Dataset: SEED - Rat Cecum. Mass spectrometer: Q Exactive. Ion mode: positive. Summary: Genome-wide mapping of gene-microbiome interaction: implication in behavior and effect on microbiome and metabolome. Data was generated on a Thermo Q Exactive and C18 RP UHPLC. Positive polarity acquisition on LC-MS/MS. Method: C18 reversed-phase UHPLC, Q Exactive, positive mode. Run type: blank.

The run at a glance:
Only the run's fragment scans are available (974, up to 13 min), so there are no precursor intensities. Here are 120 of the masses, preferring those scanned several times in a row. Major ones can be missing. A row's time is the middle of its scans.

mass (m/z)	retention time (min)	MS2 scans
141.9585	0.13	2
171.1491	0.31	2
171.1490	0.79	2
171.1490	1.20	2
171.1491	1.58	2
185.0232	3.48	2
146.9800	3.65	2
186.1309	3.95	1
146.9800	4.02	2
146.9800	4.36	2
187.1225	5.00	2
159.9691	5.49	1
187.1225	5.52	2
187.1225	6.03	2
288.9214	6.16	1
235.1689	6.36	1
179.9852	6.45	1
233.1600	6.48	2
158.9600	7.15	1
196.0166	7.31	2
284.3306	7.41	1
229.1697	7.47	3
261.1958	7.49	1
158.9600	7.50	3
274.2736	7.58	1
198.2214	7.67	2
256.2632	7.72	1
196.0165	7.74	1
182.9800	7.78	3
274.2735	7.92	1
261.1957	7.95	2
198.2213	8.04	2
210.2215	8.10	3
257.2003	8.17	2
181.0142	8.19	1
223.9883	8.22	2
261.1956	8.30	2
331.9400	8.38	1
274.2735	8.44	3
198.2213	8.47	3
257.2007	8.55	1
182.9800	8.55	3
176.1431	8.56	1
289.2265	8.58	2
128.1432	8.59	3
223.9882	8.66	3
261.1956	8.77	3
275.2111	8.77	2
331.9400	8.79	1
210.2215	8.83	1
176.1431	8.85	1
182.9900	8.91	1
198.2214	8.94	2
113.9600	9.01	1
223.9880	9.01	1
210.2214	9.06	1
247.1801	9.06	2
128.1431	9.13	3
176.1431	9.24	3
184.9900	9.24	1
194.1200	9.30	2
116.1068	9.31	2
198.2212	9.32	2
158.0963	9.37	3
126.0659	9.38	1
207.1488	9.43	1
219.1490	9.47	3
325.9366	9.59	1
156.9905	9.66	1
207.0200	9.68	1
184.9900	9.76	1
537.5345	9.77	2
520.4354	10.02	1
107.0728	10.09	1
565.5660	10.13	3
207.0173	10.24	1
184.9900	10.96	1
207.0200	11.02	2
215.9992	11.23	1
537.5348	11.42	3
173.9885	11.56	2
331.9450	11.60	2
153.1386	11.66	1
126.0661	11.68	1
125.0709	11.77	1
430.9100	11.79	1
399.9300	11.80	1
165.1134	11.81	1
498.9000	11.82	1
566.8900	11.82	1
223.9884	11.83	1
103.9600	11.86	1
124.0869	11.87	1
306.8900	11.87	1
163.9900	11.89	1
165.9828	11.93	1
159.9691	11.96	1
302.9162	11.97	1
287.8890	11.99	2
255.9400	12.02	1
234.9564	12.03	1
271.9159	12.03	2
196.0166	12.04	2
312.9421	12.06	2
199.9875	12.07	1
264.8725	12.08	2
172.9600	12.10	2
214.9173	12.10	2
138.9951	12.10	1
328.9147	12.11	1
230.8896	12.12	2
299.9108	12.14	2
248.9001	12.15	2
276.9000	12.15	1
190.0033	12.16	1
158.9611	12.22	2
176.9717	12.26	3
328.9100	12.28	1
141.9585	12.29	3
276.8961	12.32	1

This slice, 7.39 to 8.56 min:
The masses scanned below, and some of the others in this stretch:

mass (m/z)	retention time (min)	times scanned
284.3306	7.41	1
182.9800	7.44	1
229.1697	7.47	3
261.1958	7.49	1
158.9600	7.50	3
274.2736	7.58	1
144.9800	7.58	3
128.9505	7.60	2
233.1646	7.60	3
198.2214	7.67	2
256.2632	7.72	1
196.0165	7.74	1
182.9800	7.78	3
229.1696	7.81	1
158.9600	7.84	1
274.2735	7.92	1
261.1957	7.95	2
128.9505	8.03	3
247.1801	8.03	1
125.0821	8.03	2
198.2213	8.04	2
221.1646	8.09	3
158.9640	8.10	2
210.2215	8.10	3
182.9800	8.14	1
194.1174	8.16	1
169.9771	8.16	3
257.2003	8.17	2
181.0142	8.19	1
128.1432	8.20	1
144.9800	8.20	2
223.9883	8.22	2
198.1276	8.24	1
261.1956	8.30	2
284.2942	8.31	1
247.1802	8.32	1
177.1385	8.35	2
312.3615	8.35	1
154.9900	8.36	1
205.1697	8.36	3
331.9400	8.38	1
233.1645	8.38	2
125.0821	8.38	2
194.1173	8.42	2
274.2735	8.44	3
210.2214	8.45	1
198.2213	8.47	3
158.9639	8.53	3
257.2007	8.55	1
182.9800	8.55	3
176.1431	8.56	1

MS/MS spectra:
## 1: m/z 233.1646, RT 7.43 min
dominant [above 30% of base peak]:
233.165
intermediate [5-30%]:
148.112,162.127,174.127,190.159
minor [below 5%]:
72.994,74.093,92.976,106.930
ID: C14H21N2O+; most likely C14H20N2O as [M+H]+. No structure assigned. (p = 0.78).
Peak formulas, by exact mass:
- m/z 148.112 C10H14N+ (C4H7NO lost)
- m/z 162.127 C11H16N+ (C3H5NO lost)
- m/z 174.127 C12H16N+ (C2H5NO lost)
- m/z 190.159 C13H20N+ (HNCO lost)
- m/z 233.165 precursor

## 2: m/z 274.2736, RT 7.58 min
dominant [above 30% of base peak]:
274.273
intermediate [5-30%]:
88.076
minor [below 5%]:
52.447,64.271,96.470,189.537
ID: The ion is C16H36NO2+. This scan alone may not settle the call.

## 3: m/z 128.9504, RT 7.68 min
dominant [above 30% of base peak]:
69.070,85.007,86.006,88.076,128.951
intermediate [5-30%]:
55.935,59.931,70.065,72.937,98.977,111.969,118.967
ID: Probably not a sample metabolite as such: iron adduct ion, FeC2H3NO2+. This scan alone may not settle the call. (p = 0.95)

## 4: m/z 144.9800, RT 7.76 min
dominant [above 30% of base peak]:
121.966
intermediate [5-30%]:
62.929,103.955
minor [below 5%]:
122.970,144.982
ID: Reads as inorganic or metal-containing ion. This scan alone may not settle the call. (p = 0.78)

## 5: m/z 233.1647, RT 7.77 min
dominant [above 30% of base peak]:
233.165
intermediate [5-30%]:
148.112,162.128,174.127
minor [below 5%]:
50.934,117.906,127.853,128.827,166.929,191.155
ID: C14H21N2O+; most likely C14H20N2O as [M+H]+. No structure assigned. (p = 0.76).
Peak formulas, by exact mass:
- m/z 148.112 C10H14N+ (C4H7NO lost)
- m/z 162.128 C11H16N+ (C3H5NO lost)
- m/z 174.127 C12H16N+ (C2H5NO lost)
- m/z 191.155 C12H19N2+ (C2H2O lost)
- m/z 233.165 precursor

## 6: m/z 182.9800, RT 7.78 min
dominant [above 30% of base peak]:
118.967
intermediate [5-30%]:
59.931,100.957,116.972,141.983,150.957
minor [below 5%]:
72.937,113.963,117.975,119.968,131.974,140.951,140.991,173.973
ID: Reads as inorganic or metal-containing ion. (p = 0.80)

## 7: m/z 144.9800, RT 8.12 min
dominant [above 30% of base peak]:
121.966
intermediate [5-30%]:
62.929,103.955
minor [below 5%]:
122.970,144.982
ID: Reads as inorganic or metal-containing ion. This scan alone may not settle the call. (p = 0.78)

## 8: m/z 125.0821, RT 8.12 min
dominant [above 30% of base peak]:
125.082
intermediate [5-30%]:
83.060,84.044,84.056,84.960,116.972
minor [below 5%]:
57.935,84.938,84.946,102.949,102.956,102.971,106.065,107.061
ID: Formula: undetermined. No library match.

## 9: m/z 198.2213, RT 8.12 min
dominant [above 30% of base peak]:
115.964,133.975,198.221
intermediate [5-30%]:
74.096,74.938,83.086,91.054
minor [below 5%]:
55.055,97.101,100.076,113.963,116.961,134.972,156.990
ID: Best ion formula, uncertain: C13H28N+. Some main peaks are unassigned, so the spectrum may be mixed.

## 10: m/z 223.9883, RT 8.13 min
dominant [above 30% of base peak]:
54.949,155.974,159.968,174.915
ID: Reads as inorganic or metal-containing ion. (p = 0.65)

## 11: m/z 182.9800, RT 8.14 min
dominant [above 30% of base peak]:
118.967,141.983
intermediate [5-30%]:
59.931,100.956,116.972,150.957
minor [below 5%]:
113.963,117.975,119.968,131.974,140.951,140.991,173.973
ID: Reads as inorganic or metal-containing ion. (p = 0.80)

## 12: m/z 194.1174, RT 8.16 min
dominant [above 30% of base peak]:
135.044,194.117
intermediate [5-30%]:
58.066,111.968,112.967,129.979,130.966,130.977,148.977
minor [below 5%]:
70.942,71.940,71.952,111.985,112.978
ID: C11H16NO2+; most likely C11H16NO2 as [M]+. No structure assigned. (p = 0.75).
Peak formulas, by exact mass:
- m/z 58.066 C3H8N+ (C8H8O2 lost)
- m/z 135.044 C8H7O2+ (C3H9N lost)
- m/z 194.117 precursor
Candidates for C11H16NO2 [M]+, with the chance of each:
- (4-carboxyphenyl)methyl-trimethylazanium, C[N+](C)(C)Cc1ccc(C(=O)O)cc1 0.53
- none of these 0.47

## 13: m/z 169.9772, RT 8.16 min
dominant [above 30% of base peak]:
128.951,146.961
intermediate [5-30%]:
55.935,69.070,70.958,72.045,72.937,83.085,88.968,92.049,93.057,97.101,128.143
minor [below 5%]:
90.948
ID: Reads as inorganic or metal-containing ion. (p = 0.80)

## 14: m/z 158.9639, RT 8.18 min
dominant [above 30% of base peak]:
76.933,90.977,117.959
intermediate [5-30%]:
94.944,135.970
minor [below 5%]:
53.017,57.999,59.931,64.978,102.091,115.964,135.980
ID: Reads as salt cluster ion. (p = 0.80)

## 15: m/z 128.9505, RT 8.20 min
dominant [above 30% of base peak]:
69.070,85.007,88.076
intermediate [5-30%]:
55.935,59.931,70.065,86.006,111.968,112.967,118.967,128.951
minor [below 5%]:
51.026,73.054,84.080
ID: Reads as inorganic or metal-containing ion. This scan alone may not settle the call. (p = 0.78)

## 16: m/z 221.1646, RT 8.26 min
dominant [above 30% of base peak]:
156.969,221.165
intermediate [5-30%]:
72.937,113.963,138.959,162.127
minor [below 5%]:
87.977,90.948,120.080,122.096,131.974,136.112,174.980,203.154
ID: Reads as inorganic or metal-containing ion. (p = 0.80)

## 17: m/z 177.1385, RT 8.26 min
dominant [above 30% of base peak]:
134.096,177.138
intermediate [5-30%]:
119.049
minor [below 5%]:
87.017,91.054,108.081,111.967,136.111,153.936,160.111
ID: C11H17N2+; most likely C11H16N2 as [M+H]+. No structure assigned. (p = 0.90).
Peak formulas, by exact mass:
- m/z 134.096 C9H12N+ (C2H5N lost)
- m/z 136.111 C9H14N+ (C2H3N lost)
- m/z 177.138 precursor
Candidates for C11H16N2 [M+H]+, with the chance of each:
- 1-(3-Methylphenyl)piperazine, Cc1cccc(N2CCNCC2)c1 0.20
- 1-(4-methylphenyl)piperazine, Cc1ccc(N2CCNCC2)cc1 0.05
- Ortho-Methylphenylpiperazine, Cc1ccccc1N1CCNCC1 0.03
- 1-methyl-3-phenylpiperazine, CN1CCNC(c2ccccc2)C1 0.03
- none of these 0.69

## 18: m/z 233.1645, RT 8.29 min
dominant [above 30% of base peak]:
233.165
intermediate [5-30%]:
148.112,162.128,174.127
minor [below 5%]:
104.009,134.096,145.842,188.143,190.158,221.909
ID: C14H21N2O+; most likely C14H20N2O as [M+H]+. No structure assigned. (p = 0.79).
Peak formulas, by exact mass:
- m/z 134.096 C9H12N+ (C5H9NO lost)
- m/z 148.112 C10H14N+ (C4H7NO lost)
- m/z 162.128 C11H16N+ (C3H5NO lost)
- m/z 174.127 C12H16N+ (C2H5NO lost)
- m/z 188.143 C13H18N+ (CH3NO lost)
- m/z 190.158 C13H20N+ (HNCO lost)
- m/z 233.165 precursor

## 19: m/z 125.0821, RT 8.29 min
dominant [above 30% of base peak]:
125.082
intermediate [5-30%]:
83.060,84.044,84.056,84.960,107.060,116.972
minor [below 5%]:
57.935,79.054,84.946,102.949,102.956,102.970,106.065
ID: Best ion formula, uncertain: C5H9N4+.

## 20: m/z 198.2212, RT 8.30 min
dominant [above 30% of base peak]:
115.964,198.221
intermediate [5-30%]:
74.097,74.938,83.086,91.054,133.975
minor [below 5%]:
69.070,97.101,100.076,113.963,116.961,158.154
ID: C13H28N+; most likely C13H27N as [M+H]+. No structure assigned. Some main peaks are unassigned, so the spectrum may be mixed.

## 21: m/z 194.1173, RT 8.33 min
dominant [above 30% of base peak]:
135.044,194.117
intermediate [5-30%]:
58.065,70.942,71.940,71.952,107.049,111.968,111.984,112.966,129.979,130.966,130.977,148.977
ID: C11H16NO2+; most likely C11H16NO2 as [M]+. No structure assigned.

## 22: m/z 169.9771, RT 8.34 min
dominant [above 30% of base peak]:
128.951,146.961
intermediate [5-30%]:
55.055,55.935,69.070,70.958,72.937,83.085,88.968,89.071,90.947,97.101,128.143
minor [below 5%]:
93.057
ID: Reads as inorganic or metal-containing ion. (p = 0.80)

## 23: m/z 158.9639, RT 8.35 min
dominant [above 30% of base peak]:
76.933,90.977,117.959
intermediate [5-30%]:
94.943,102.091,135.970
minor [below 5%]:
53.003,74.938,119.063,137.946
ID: Reads as salt cluster ion. (p = 0.80)

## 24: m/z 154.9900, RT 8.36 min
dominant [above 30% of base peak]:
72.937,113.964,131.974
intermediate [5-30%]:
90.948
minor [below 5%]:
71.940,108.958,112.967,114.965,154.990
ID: Reads as inorganic or metal-containing ion. (p = 0.80)

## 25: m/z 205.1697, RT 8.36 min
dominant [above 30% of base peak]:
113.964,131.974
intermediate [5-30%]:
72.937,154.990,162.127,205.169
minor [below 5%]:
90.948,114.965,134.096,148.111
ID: Best ion formula, uncertain: C13H21N2+. This spectrum alone may not be enough to confirm it. Some main peaks are unassigned, so the spectrum may be mixed.

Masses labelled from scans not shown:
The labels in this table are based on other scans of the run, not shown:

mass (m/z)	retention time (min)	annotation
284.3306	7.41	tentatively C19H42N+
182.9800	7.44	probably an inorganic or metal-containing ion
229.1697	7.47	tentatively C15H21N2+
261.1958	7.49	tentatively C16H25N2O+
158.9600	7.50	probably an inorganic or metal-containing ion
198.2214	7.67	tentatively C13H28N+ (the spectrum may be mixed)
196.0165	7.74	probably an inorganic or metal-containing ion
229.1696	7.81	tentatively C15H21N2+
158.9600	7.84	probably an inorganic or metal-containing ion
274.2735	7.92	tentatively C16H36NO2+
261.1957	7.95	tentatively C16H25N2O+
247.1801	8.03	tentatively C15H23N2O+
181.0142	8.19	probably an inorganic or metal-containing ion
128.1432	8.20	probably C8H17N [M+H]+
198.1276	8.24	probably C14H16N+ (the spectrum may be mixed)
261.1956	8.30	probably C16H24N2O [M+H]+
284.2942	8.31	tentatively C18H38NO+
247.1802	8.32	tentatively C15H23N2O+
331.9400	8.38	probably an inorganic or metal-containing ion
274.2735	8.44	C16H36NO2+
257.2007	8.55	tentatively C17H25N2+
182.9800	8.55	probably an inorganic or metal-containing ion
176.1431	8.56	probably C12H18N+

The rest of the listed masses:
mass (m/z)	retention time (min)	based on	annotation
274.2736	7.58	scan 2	probably C16H36NO2+
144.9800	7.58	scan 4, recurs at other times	probably an inorganic or metal-containing ion (perhaps background, or a peak's tail)
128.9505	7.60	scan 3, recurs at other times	probably an iron adduct ion (perhaps background, or a peak's tail)
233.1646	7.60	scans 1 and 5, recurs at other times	probably C14H20N2O [M+H]+ (perhaps background, or a peak's tail)
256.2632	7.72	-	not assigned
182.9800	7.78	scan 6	probably an inorganic or metal-containing ion
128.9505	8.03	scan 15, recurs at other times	probably an inorganic or metal-containing ion (perhaps background, or a peak's tail)
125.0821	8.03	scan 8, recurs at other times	not assigned (perhaps background, or a peak's tail)
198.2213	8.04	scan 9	tentatively C13H28N+ (the spectrum may be mixed)
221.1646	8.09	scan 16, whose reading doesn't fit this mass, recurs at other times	not assigned (perhaps background, or a peak's tail)
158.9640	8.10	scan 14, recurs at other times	probably a salt cluster ion (perhaps background, or a peak's tail)
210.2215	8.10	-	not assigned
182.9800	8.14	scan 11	probably an inorganic or metal-containing ion
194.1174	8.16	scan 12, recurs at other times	probably C11H16NO2 [M]+ (perhaps background, or a peak's tail)
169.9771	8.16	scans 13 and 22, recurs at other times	probably an inorganic or metal-containing ion (perhaps background, or a peak's tail)
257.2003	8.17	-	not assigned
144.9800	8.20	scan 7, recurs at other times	probably an inorganic or metal-containing ion (perhaps background, or a peak's tail)
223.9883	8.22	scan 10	probably an inorganic or metal-containing ion
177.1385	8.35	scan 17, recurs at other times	probably C11H16N2 [M+H]+ (perhaps background, or a peak's tail)
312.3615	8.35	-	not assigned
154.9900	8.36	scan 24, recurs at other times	probably an inorganic or metal-containing ion (perhaps background, or a peak's tail)
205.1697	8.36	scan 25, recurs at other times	tentatively C13H21N2+ (the spectrum may be mixed) (perhaps background, or a peak's tail)
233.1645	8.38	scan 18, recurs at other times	probably C14H20N2O [M+H]+ (perhaps background, or a peak's tail)
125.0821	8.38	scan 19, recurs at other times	tentatively C5H9N4+ (perhaps background, or a peak's tail)
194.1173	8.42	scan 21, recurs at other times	probably C11H16NO2 [M]+ (perhaps background, or a peak's tail)
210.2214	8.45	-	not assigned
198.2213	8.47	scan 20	probably C13H27N [M+H]+ (the spectrum may be mixed)
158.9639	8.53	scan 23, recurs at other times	probably a salt cluster ion (perhaps background, or a peak's tail)